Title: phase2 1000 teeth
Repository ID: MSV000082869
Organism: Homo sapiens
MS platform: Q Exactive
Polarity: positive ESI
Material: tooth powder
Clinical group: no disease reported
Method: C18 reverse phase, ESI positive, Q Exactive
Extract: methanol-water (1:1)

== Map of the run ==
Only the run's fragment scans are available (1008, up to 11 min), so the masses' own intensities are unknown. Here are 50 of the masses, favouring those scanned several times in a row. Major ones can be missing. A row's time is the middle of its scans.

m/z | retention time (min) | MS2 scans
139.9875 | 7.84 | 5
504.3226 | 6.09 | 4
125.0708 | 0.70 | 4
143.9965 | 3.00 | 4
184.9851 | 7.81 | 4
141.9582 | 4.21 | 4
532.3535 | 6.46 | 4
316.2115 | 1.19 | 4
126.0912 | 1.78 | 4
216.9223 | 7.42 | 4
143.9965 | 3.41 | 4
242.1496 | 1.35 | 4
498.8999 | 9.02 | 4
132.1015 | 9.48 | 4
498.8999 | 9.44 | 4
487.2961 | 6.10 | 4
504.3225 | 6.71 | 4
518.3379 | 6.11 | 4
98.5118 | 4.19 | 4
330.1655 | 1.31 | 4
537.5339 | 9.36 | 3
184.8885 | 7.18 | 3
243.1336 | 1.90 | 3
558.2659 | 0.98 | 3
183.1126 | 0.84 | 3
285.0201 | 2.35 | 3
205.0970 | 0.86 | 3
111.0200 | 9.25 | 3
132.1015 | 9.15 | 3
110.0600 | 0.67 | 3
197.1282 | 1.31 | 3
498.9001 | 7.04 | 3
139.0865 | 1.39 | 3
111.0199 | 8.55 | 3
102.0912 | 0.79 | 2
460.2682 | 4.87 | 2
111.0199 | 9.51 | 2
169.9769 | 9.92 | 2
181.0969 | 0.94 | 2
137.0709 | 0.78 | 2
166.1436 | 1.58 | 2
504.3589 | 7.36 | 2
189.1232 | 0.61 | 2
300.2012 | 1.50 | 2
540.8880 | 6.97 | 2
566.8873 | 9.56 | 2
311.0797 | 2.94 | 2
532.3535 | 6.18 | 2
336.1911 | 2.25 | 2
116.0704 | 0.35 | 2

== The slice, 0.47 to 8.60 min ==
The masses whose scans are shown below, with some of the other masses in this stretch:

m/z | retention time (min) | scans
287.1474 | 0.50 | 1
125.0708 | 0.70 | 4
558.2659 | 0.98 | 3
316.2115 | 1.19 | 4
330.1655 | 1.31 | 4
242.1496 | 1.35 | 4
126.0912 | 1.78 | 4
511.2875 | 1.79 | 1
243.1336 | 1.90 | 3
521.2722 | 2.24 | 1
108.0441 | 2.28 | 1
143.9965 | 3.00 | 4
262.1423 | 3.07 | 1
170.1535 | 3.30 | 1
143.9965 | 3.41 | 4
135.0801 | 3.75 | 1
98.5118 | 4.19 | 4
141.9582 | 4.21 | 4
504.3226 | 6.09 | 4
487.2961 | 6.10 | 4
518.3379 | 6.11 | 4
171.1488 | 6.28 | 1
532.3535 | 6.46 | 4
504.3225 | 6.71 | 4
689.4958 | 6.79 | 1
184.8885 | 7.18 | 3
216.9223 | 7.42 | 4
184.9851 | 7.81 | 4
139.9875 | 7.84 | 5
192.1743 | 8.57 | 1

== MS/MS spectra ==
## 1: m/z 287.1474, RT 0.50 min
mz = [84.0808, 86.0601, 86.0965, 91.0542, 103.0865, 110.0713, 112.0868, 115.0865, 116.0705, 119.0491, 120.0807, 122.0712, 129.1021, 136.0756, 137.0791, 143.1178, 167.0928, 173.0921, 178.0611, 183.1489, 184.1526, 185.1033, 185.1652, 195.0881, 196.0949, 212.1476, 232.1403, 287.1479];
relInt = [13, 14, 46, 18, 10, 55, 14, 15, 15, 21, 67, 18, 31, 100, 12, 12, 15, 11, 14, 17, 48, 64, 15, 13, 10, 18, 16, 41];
By mass alone: 120.0807 C8H10N+, 116.0705 C5H10NO2+, 115.0865 C5H11N2O+, 103.0865 C4H11N2O+, 91.0542 C7H7+, 86.0965 C5H12N+, 86.0601 C4H8NO+, 84.0808 C5H10N+.

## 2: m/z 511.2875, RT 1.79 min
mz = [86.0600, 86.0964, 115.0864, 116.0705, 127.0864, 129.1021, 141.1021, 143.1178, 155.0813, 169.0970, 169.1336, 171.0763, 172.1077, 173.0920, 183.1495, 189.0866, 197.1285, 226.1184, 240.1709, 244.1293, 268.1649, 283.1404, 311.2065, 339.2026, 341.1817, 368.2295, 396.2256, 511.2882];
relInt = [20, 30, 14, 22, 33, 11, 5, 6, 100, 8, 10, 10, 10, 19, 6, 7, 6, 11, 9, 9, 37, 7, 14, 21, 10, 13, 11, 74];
Tentative composition C23H39N6O7+. The call may need more than this one scan. Estimated probability 0.62.
Peak formulas, by exact mass: 86.0600 C4H8NO+ | 86.0964 C5H12N+ | 115.0864 C5H11N2O+ | 116.0705 C5H10NO2+ | 127.0864 C6H11N2O+ | 129.1021 C6H13N2O+ | 141.1021 C7H13N2O+ | 143.1178 C7H15N2O+ | 155.0813 C7H11N2O2+ | 169.0970 C8H13N2O2+ | 169.1336 C9H17N2O+ | 171.0763 C7H11N2O3+ | 172.1077 C7H14N3O2+ | 173.0920 C7H13N2O3+ | 183.1495 C10H19N2O+ | 189.0866 C7H13N2O4+ | 197.1285 C10H17N2O2+ | 226.1184 C10H16N3O3+ | 240.1709 C12H22N3O2+ | 244.1293 C10H18N3O4+ | 268.1649 C13H22N3O3+ | 283.1404 C12H19N4O4+ | 339.2026 C16H27N4O4+ | 341.1817 C15H25N4O5+ | 368.2295 C17H30N5O4+ | 396.2256 C18H30N5O5+ | 511.2882 precursor

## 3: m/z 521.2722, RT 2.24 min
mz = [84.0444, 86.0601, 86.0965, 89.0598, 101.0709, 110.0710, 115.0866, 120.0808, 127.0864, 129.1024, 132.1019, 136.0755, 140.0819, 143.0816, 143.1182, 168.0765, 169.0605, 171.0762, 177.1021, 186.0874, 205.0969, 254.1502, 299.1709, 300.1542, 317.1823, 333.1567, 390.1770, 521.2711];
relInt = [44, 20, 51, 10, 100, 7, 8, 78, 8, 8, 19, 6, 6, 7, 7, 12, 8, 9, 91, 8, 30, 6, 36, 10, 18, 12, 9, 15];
[M+H]+ of C24H36N6O7; a weak lead is CC(C)CC(NC(=O)C(Cc1ccccc1)NC(=O)CNC(=O)C(CCC(N)=O)NC(=O)CN)C(=O)O or something close to it. Estimated probability 0.52.
Peak formulas, by exact mass: 84.0444 C4H6NO+ | 86.0601 C4H8NO+ | 86.0965 C5H12N+ | 101.0709 C4H9N2O+ | 110.0710 C5H8N3+ | 115.0866 C5H11N2O+ | 120.0808 C8H10N+ | 127.0864 C6H11N2O+ | 129.1024 C6H13N2O+ | 132.1019 C6H14NO2+ | 136.0755 C8H10NO+ | 140.0819 C6H10N3O+ | 143.0816 C6H11N2O2+ | 143.1182 C7H15N2O+ | 168.0765 C7H10N3O2+ | 169.0605 C7H9N2O3+ | 171.0762 C7H11N2O3+ | 177.1021 C10H13N2O+ | 186.0874 C7H12N3O3+ | 205.0969 C11H13N2O2+ | 254.1502 C12H20N3O3+ | 299.1709 C13H23N4O4+ | 300.1542 C13H22N3O5+ | 317.1823 C13H25N4O5+ | 390.1770 C18H24N5O5+ | 521.2711 precursor

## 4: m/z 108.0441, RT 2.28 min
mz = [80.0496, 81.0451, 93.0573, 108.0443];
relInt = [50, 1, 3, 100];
C6H6NO+; most likely C6H5NO as [M+H]+. No structure assigned. Estimated probability 0.87.
Ranked candidates for C6H5NO [M+H]+: 48% Pyridine-3-carbaldehyde, O=Cc1cccnc1 | 5% Pyridine-2-carbaldehyde, O=Cc1ccccn1 | 4% Pyridine-4-carbaldehyde, O=Cc1ccncc1 | 43% none of these
Peak formulas, by exact mass: 80.0496 C5H6N+ (loss of CO) | 108.0443 precursor

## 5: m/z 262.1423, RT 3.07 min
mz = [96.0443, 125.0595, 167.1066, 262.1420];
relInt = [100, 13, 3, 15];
C15H20NO3+; most likely C15H19NO3 as [M+H]+. No structure assigned. Estimated probability 0.74.
Peak formulas, by exact mass: 96.0443 C5H6NO+ | 125.0595 C7H9O2+ | 262.1420 precursor

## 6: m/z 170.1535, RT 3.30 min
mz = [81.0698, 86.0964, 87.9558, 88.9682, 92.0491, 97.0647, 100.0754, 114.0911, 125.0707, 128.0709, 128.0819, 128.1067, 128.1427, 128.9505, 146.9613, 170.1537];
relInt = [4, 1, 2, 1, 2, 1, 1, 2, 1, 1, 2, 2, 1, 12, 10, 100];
The ion is C10H20NO+. A better scan would help confirm this.

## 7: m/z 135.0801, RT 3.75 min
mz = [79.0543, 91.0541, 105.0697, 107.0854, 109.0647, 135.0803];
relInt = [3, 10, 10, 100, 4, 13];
C9H11O+; most likely C9H10O as [M+H]+. No structure assigned. Estimated probability 0.88.
Ranked candidates for C9H10O [M+H]+: 15% 3,4-Dimethylbenzaldehyde, Cc1ccc(C=O)cc1C | 7% 2,4-Dimethylbenzaldehyde, Cc1ccc(C=O)c(C)c1 | 4% 3,5-Dimethylbenzaldehyde, Cc1cc(C)cc(C=O)c1 | 74% none of these
Peak formulas, by exact mass: 91.0541 C7H7+ (loss of C2H4O) | 105.0697 C8H9+ (loss of CH2O) | 107.0854 C8H11+ (loss of CO) | 109.0647 C7H9O+ (loss of C2H2) | 135.0803 precursor

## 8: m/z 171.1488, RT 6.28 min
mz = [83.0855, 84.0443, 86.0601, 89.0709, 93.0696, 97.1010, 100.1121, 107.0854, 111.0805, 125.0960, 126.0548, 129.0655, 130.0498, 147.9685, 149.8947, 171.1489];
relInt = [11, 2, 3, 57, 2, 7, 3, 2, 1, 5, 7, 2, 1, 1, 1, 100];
C9H19N2O+; most likely C9H18N2O as [M+H]+. No structure assigned. Estimated probability 0.89.
Ranked candidates for C9H18N2O [M+H]+: 7% 2-amino-N-cyclohexylpropanamide, CC(N)C(=O)NC1CCCCC1 | 4% 2-(methylamino)-N-(1-methylcyclopentyl)acetamide, CNCC(=O)NC1(C)CCCC1 | 4% 1-Cyclohexyl-3-ethylurea, CCNC(=O)NC1CCCCC1 | 85% none of these
Peak formulas, by exact mass: 83.0855 C6H11+ (loss of C3H8N2O) | 86.0601 C4H8NO+ (loss of C5H11N) | 89.0709 C3H9N2O+ (loss of C6H10) | 97.1010 C7H13+ (loss of C2H6N2O) | 100.1121 C6H14N+ (loss of C3H5NO) | 125.0960 C8H13O+ (loss of CH6N2) | 171.1489 precursor

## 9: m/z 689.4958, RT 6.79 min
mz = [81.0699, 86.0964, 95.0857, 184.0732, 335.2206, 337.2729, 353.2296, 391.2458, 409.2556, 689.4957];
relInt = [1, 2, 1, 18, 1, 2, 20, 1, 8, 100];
By mass alone: 86.0964 C5H12N+, 81.0699 C6H9+. Formula candidates: C41H69O8+ 0.50.

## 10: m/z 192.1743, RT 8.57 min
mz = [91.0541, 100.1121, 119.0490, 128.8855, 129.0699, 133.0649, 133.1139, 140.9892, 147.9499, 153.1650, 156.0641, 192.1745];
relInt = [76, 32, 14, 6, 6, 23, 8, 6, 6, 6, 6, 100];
Tentatively Benzyl-triethylammonium, CC[N+](CC)(CC)Cc1ccccc1 (C13H22N, [M]+). A better scan would help confirm this. Estimated probability 0.69.
Ranked candidates for C13H22N [M]+: 69% Benzyl-triethylammonium, CC[N+](CC)(CC)Cc1ccccc1 | 31% none of these
Peak formulas, by exact mass: 91.0541 C7H7+ | 100.1121 C6H14N+ (loss of C7H8) | 192.1745 precursor

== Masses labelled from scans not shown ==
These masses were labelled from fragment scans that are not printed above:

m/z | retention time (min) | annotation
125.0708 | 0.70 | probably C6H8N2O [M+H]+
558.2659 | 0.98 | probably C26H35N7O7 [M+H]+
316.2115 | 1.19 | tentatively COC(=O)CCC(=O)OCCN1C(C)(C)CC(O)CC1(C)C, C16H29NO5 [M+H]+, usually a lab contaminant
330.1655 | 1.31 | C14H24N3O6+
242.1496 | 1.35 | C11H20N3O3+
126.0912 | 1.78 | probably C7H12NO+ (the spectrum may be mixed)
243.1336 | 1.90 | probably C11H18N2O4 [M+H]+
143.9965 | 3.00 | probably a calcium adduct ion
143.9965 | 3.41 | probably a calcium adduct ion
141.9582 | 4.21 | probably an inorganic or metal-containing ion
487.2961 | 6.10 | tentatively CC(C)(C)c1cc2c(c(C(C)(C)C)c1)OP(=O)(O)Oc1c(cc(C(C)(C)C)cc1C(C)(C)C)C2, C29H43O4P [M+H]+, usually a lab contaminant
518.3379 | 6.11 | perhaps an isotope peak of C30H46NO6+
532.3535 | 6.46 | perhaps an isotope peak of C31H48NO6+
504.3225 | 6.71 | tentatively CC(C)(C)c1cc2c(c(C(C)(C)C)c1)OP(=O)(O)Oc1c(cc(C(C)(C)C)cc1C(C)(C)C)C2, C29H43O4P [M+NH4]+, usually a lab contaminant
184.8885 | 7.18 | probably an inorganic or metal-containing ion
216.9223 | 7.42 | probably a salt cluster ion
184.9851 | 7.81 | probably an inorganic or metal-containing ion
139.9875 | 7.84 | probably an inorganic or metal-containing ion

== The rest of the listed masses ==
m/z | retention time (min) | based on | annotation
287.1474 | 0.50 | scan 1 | not assigned
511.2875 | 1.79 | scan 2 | tentatively C23H39N6O7+
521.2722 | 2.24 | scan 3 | tentatively CC(C)CC(NC(=O)C(Cc1ccccc1)NC(=O)CNC(=O)C(CCC(N)=O)NC(=O)CN)C(=O)O or an isomer, C24H36N6O7 [M+H]+
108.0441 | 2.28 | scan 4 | probably C6H5NO [M+H]+
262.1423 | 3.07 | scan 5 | probably C15H19NO3 [M+H]+
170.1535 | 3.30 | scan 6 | probably C10H20NO+
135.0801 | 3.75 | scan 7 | probably C9H10O [M+H]+
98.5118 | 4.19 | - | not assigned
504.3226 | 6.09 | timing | probably [M+NH4]+ of the molecule that gives 487.2961 (C29H43O4P), usually a lab contaminant
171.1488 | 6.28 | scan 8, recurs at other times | probably C9H18N2O [M+H]+ (perhaps background, or a peak's tail)
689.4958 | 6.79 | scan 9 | not assigned
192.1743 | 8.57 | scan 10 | tentatively Benzyl-triethylammonium, C13H22N [M]+, usually a lab contaminant

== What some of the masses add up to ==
- At 6.10 min, 2 masses probably come from one molecule, tentatively CC(C)(C)c1cc2c(c(C(C)(C)C)c1)OP(=O)(O)Oc1c(cc(C(C)(C)C)cc1C(C)(C)C)C2 (C29H43O4P), usually a lab contaminant: 487.2961 [M+H]+ and 504.3226 [M+NH4]+.